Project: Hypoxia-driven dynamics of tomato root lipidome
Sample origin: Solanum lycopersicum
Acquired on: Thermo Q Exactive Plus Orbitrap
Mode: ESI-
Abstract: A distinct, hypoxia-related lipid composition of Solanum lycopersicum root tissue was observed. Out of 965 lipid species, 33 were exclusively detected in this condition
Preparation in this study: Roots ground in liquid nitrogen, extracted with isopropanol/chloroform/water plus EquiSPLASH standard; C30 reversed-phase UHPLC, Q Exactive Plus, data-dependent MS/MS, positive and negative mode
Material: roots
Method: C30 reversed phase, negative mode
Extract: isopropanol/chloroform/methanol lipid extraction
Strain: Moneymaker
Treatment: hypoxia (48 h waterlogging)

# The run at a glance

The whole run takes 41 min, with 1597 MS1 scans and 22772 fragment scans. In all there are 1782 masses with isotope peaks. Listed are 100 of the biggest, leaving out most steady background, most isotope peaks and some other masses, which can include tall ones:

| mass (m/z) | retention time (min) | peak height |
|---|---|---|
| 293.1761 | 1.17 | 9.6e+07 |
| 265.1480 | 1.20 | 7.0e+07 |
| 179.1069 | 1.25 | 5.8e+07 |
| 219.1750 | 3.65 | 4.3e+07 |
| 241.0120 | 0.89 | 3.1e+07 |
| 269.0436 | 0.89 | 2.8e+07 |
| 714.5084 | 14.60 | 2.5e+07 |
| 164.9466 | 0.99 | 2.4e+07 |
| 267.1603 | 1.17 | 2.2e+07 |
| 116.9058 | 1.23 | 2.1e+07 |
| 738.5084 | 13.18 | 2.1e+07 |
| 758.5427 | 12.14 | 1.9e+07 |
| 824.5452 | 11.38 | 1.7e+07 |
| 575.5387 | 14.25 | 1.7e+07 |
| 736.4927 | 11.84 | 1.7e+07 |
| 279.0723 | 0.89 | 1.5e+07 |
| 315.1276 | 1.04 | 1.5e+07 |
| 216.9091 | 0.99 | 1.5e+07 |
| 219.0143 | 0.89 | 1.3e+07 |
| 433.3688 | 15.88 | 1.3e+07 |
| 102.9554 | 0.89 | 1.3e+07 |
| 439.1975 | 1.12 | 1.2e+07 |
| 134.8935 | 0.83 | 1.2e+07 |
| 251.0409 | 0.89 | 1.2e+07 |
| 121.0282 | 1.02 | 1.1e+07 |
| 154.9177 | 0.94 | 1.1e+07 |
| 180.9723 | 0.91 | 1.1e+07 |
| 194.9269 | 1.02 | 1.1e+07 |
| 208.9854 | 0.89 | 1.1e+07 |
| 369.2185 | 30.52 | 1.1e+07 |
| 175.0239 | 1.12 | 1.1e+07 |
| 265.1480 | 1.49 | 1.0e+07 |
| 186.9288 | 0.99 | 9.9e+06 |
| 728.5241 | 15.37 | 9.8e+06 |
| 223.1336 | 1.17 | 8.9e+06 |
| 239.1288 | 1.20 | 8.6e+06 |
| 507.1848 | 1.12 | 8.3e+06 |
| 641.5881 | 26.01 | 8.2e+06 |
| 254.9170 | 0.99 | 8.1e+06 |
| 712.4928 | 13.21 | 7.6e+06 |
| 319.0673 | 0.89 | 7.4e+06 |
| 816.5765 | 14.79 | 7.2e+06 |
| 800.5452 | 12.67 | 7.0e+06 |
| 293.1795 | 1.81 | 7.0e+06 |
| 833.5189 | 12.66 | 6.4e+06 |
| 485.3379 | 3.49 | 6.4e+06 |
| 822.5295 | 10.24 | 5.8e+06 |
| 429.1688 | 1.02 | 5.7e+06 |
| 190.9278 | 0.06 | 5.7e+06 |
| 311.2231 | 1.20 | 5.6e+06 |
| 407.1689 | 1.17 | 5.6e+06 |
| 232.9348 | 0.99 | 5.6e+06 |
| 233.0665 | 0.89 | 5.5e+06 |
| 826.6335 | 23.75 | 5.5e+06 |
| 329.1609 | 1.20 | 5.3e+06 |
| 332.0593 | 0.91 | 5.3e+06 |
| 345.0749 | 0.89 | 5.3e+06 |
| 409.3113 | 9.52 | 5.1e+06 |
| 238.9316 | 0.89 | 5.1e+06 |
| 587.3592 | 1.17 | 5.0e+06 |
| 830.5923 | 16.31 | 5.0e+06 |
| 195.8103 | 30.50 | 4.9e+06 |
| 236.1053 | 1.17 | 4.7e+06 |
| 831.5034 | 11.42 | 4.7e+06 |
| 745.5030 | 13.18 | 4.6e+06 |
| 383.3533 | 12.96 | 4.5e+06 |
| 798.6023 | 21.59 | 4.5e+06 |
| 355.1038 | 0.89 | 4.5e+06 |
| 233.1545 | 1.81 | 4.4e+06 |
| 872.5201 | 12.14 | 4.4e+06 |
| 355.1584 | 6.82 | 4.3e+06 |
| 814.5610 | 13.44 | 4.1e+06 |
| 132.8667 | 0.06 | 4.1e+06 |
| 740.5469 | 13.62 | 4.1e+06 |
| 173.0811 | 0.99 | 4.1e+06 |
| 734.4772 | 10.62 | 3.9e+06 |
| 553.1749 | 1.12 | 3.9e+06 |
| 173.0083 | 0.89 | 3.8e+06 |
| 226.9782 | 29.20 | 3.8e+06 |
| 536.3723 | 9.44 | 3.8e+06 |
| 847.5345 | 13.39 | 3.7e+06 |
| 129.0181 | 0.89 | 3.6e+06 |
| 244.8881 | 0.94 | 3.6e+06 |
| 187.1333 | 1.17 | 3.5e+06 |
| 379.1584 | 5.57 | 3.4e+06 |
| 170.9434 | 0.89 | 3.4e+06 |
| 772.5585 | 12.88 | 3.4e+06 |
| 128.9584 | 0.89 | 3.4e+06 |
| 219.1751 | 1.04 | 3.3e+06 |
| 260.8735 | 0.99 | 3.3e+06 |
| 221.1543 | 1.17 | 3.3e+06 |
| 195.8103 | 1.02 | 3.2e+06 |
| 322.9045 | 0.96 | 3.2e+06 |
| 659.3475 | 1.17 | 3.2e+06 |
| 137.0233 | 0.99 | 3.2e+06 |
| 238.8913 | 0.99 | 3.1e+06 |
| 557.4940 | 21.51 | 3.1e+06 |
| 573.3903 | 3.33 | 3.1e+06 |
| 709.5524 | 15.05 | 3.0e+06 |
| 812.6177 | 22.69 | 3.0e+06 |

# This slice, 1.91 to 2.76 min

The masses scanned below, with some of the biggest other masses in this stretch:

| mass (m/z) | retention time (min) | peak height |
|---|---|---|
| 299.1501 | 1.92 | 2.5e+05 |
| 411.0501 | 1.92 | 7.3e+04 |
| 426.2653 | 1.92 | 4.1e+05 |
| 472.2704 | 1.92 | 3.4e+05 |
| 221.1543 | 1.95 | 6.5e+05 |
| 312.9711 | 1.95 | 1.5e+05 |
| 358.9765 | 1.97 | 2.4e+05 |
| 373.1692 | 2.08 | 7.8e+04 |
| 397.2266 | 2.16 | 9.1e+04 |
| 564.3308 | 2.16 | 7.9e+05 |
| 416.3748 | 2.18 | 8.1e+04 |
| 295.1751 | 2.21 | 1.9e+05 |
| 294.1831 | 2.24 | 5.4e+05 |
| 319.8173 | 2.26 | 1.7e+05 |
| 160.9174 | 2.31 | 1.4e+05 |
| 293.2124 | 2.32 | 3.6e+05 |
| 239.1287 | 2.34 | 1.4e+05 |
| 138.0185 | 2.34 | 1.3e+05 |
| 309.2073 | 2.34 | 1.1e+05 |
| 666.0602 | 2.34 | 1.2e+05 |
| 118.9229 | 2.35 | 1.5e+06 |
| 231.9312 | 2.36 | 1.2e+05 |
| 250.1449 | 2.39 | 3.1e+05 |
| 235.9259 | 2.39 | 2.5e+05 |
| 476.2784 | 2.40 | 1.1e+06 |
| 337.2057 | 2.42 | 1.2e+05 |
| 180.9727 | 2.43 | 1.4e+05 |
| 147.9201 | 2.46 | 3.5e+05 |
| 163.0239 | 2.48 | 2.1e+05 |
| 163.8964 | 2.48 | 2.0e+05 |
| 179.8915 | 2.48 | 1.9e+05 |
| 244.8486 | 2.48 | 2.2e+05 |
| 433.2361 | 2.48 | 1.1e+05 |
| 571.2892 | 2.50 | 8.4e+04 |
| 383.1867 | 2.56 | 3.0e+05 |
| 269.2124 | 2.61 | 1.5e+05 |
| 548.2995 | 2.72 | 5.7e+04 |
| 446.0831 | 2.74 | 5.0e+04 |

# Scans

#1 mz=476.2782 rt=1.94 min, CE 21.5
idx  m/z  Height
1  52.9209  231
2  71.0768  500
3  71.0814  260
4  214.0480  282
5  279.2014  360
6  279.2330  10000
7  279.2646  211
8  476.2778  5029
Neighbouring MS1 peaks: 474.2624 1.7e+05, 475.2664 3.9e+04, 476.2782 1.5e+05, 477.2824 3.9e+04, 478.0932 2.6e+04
Lipid: LPE 18:2 (C23H44NO7P, [M-H]-).
Fragment ions: m/z 279.2330 C18H31O2-; m/z 476.2778 C23H43NO7P- (precursor)

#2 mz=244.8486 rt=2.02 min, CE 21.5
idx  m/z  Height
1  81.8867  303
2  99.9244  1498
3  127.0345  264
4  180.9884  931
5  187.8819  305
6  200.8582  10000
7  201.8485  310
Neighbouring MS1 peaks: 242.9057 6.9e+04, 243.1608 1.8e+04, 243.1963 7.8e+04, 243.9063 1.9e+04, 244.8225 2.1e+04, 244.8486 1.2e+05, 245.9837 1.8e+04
Reads as inorganic or metal-containing ion. This scan alone may not settle the call.

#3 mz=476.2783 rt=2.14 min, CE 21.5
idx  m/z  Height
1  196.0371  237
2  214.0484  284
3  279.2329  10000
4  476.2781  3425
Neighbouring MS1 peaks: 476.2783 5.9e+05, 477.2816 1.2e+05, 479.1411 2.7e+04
Ion C23H43NO7P-, likely [M-H]- of C23H44NO7P; structure open. Class: Glycerophospholipids.
Fragment ions: m/z 279.2329 C18H31O2-; m/z 476.2781 C23H43NO7P- (precursor)

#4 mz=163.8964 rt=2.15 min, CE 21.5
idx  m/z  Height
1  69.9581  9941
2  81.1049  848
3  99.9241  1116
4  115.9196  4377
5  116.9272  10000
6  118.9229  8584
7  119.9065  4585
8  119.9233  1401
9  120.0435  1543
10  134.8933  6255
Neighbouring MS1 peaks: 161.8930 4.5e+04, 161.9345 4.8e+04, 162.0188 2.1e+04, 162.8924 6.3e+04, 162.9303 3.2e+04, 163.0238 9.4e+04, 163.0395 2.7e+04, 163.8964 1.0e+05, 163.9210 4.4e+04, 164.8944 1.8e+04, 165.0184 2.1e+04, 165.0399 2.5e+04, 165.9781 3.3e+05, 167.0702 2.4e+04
Reads as inorganic or metal-containing ion.

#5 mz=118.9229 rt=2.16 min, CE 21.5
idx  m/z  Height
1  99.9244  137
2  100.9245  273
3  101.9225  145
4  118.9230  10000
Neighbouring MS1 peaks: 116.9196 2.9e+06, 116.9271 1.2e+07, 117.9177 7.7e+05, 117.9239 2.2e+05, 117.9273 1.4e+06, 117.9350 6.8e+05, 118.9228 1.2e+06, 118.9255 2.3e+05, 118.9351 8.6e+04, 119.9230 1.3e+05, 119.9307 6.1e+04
Reads as inorganic or metal-containing ion.

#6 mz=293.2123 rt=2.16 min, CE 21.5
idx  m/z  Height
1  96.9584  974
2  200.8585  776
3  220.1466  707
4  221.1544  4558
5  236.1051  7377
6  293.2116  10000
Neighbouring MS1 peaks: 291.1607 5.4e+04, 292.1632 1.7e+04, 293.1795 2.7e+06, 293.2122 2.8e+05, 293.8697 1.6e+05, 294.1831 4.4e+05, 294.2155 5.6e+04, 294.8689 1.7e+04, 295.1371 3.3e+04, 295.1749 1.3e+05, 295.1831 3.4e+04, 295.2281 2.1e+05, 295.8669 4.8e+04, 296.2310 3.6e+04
Best ion formula, uncertain: C18H29O3-. This ion alone may not settle the call. The spectrum may be mixed.

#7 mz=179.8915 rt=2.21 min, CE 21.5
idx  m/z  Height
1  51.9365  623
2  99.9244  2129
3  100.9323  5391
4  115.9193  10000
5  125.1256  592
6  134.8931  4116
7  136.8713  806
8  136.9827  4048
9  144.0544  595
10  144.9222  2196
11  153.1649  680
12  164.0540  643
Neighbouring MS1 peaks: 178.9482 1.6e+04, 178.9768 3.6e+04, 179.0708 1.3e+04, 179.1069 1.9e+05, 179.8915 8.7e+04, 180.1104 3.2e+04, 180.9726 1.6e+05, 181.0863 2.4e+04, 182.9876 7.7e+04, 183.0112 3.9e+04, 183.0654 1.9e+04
Reads as inorganic or metal-containing ion.

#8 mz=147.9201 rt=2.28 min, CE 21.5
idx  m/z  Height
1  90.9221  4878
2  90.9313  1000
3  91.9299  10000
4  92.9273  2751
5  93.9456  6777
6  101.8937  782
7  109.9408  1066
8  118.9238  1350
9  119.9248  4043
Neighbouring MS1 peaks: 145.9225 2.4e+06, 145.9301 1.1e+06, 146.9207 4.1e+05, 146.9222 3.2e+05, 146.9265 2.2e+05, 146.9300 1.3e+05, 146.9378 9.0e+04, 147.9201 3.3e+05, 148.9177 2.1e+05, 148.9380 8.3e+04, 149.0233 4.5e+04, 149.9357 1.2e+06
Reads as inorganic or metal-containing ion.

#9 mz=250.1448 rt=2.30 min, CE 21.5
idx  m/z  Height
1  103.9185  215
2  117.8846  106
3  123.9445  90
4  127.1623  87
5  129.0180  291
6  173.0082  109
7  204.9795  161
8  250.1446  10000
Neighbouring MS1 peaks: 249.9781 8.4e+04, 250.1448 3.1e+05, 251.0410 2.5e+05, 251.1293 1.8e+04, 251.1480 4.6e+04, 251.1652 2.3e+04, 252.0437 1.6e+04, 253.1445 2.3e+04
Reads as inorganic or metal-containing ion. This scan alone may not settle the call.

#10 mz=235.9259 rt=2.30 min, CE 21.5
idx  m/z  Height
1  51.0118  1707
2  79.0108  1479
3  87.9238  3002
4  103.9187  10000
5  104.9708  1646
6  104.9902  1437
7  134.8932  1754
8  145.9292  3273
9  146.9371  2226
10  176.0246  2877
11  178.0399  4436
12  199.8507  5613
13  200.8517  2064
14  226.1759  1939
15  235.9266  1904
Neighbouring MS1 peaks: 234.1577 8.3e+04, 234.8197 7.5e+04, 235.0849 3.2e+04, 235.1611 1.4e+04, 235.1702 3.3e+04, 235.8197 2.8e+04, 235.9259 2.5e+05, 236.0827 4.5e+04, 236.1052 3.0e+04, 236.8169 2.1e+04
Reads as inorganic or metal-containing ion.

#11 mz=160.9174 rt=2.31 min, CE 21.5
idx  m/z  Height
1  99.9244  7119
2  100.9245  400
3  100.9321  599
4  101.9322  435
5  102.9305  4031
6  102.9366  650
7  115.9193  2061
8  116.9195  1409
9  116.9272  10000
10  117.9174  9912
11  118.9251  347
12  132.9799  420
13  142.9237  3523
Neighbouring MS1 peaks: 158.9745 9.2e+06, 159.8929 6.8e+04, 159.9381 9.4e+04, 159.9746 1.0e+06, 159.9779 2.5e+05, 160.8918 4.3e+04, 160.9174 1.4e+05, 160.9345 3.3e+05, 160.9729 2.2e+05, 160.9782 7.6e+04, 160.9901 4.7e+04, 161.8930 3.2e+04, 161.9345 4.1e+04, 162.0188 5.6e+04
Reads as inorganic or metal-containing ion. The spectrum may be mixed.

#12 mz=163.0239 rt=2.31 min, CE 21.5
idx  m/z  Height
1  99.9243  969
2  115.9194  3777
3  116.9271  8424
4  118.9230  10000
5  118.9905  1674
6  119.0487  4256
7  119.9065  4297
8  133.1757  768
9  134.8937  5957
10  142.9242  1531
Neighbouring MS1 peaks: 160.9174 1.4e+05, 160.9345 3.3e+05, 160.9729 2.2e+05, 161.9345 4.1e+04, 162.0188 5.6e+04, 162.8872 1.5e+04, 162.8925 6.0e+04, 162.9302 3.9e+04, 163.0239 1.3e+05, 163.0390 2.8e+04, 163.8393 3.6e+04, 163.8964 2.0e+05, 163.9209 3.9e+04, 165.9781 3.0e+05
Reads as inorganic or metal-containing ion. The spectrum may be mixed.

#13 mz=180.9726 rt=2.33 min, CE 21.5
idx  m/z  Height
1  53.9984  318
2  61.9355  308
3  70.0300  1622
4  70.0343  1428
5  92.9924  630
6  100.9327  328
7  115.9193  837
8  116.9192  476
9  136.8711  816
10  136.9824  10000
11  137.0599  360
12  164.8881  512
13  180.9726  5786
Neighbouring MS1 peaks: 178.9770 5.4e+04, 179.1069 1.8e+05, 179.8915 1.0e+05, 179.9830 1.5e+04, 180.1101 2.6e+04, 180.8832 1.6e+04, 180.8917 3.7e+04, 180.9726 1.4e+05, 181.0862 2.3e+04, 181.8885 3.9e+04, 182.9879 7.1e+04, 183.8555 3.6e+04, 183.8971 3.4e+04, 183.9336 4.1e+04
Reads as inorganic or metal-containing ion.

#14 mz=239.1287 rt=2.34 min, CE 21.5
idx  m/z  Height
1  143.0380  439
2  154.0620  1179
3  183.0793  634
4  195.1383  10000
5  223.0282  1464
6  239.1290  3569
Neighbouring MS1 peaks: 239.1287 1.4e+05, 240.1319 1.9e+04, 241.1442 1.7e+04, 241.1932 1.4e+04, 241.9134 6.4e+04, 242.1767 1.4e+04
Ion C13H19O4-, likely [M-H]- of C13H20O4; structure open. This scan alone may not settle the call.
Ranked candidates for C13H20O4 [M-H]-: CC(C)CC(=O)C1=C(O)C(CC(C)C)OC1=O, p=0.06; CC(C)(C)C(=O)C1(O)OC(=O)C=C1C(C)(C)C (in silico), p=0.06; other, p=0.88
Fragment ions: m/z 195.1383 C12H19O2-; m/z 239.1290 C13H19O4- (precursor)

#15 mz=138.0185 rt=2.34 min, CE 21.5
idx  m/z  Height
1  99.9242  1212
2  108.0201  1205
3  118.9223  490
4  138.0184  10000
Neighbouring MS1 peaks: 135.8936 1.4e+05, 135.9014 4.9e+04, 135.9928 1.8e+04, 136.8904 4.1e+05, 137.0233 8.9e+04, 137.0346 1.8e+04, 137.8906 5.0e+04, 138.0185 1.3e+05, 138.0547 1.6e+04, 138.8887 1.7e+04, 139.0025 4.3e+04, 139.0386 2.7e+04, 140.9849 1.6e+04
Reads as inorganic or metal-containing ion. This scan alone may not settle the call.

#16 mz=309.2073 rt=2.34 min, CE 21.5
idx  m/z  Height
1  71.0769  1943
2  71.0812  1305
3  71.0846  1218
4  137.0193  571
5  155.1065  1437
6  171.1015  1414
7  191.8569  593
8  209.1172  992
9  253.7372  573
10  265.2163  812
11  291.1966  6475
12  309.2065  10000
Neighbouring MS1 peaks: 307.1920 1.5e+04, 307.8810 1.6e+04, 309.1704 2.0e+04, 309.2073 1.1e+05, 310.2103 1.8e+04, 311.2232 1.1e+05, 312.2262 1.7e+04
Ion C18H29O4-, likely [M-H]- of C18H30O4; structure open.

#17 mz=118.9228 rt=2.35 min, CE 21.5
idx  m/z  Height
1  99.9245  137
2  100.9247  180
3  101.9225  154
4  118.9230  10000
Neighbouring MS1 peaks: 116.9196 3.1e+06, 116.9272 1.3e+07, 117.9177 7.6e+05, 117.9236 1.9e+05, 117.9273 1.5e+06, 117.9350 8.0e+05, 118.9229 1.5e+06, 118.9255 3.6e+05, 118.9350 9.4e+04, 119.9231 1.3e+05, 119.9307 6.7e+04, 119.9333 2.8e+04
Reads as inorganic or metal-containing ion.

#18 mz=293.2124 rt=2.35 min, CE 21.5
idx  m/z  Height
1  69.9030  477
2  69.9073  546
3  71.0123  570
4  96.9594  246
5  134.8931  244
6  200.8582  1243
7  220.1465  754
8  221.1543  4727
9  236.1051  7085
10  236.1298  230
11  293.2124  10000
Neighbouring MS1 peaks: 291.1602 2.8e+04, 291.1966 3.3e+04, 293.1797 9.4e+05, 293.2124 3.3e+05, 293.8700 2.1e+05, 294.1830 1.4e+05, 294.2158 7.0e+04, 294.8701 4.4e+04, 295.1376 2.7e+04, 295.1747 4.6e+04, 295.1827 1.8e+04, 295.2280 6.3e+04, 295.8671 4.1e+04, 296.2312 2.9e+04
Best ion formula, uncertain: C18H29O3-. This ion alone may not settle the call. The spectrum may be mixed.

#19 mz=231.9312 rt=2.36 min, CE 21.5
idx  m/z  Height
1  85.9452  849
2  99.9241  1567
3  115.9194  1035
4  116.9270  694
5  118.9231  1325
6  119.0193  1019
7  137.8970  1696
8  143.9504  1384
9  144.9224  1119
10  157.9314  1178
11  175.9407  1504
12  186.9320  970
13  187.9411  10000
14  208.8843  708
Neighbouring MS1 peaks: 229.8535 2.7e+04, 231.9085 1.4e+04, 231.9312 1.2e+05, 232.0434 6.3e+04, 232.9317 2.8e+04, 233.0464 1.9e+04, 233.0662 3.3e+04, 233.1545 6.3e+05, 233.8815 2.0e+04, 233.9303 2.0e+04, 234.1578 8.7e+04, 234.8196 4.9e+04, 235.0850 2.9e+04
Reads as inorganic or metal-containing ion.

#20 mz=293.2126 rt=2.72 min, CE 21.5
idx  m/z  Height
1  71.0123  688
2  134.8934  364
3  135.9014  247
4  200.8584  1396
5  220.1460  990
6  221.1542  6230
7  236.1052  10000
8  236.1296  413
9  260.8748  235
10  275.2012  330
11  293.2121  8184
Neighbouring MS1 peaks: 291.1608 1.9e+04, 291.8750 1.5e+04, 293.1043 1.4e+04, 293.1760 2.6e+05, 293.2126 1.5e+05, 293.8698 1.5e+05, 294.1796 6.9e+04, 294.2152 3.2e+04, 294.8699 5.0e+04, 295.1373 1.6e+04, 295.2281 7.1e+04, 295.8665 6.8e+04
Best ion formula, uncertain: C18H29O3-. This spectrum alone may not be enough to confirm it. The spectrum may be mixed.

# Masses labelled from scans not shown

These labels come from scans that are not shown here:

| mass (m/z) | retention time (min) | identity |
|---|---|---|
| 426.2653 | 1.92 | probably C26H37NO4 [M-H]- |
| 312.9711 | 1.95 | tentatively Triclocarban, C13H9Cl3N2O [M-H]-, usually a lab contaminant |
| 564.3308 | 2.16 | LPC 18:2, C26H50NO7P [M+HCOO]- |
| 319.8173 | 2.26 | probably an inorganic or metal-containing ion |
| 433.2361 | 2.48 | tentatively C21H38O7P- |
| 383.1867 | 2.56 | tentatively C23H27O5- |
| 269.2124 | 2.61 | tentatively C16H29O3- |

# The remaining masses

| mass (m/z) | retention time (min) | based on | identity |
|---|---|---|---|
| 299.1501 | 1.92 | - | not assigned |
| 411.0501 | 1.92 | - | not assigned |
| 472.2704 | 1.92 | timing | probably [M+HCOO]- of the molecule that gives 426.2653 (C26H37NO4) |
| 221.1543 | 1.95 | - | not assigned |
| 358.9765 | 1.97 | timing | probably [M+HCOO]- of the molecule that gives 312.9711 (tentatively Triclocarban), usually a lab contaminant |
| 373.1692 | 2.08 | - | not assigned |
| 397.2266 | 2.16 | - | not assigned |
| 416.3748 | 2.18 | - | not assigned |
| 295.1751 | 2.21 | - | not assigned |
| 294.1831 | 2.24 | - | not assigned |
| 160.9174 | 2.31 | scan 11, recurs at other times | probably an inorganic or metal-containing ion (perhaps background, or a peak's tail) |
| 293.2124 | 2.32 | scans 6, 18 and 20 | tentatively C18H29O3- (the spectrum may be mixed) |
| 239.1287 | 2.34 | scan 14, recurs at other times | probably C13H20O4 [M-H]- (perhaps background, or a peak's tail) |
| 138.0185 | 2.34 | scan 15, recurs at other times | probably an inorganic or metal-containing ion (perhaps background, or a peak's tail) |
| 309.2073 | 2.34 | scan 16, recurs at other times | probably C18H30O4 [M-H]- (perhaps background, or a peak's tail) |
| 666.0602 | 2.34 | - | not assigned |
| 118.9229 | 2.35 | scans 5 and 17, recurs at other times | probably an inorganic or metal-containing ion (perhaps background, or a peak's tail) |
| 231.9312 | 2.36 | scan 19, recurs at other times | probably an inorganic or metal-containing ion (perhaps background, or a peak's tail) |
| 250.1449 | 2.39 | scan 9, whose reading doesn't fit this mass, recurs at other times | not assigned (perhaps background, or a peak's tail) |
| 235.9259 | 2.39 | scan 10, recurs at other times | probably an inorganic or metal-containing ion (perhaps background, or a peak's tail) |
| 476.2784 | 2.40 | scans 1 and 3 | LPE 18:2, C23H44NO7P [M-H]- |
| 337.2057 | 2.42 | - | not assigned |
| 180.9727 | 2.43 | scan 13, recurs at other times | probably an inorganic or metal-containing ion (perhaps background, or a peak's tail) |
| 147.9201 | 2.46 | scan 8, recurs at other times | probably an inorganic or metal-containing ion (perhaps background, or a peak's tail) |
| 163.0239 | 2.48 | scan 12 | probably an inorganic or metal-containing ion |
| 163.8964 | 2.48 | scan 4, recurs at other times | probably an inorganic or metal-containing ion (perhaps background, or a peak's tail) |
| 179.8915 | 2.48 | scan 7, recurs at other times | probably an inorganic or metal-containing ion (perhaps background, or a peak's tail) |
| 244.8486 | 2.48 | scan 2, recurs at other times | probably an inorganic or metal-containing ion (perhaps background, or a peak's tail) |
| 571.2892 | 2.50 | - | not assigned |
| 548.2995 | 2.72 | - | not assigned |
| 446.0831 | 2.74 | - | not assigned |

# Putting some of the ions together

- At 1.92 min, 2 masses probably come from one molecule, C26H37NO4: 426.2653 [M-H]- and 472.2704 [M+HCOO]-.
- At 1.95 min, 2 masses probably come from one molecule, tentatively Triclocarban (C13H9Cl3N2O), usually a lab contaminant: 312.9711 [M-H]- and 358.9765 [M+HCOO]-.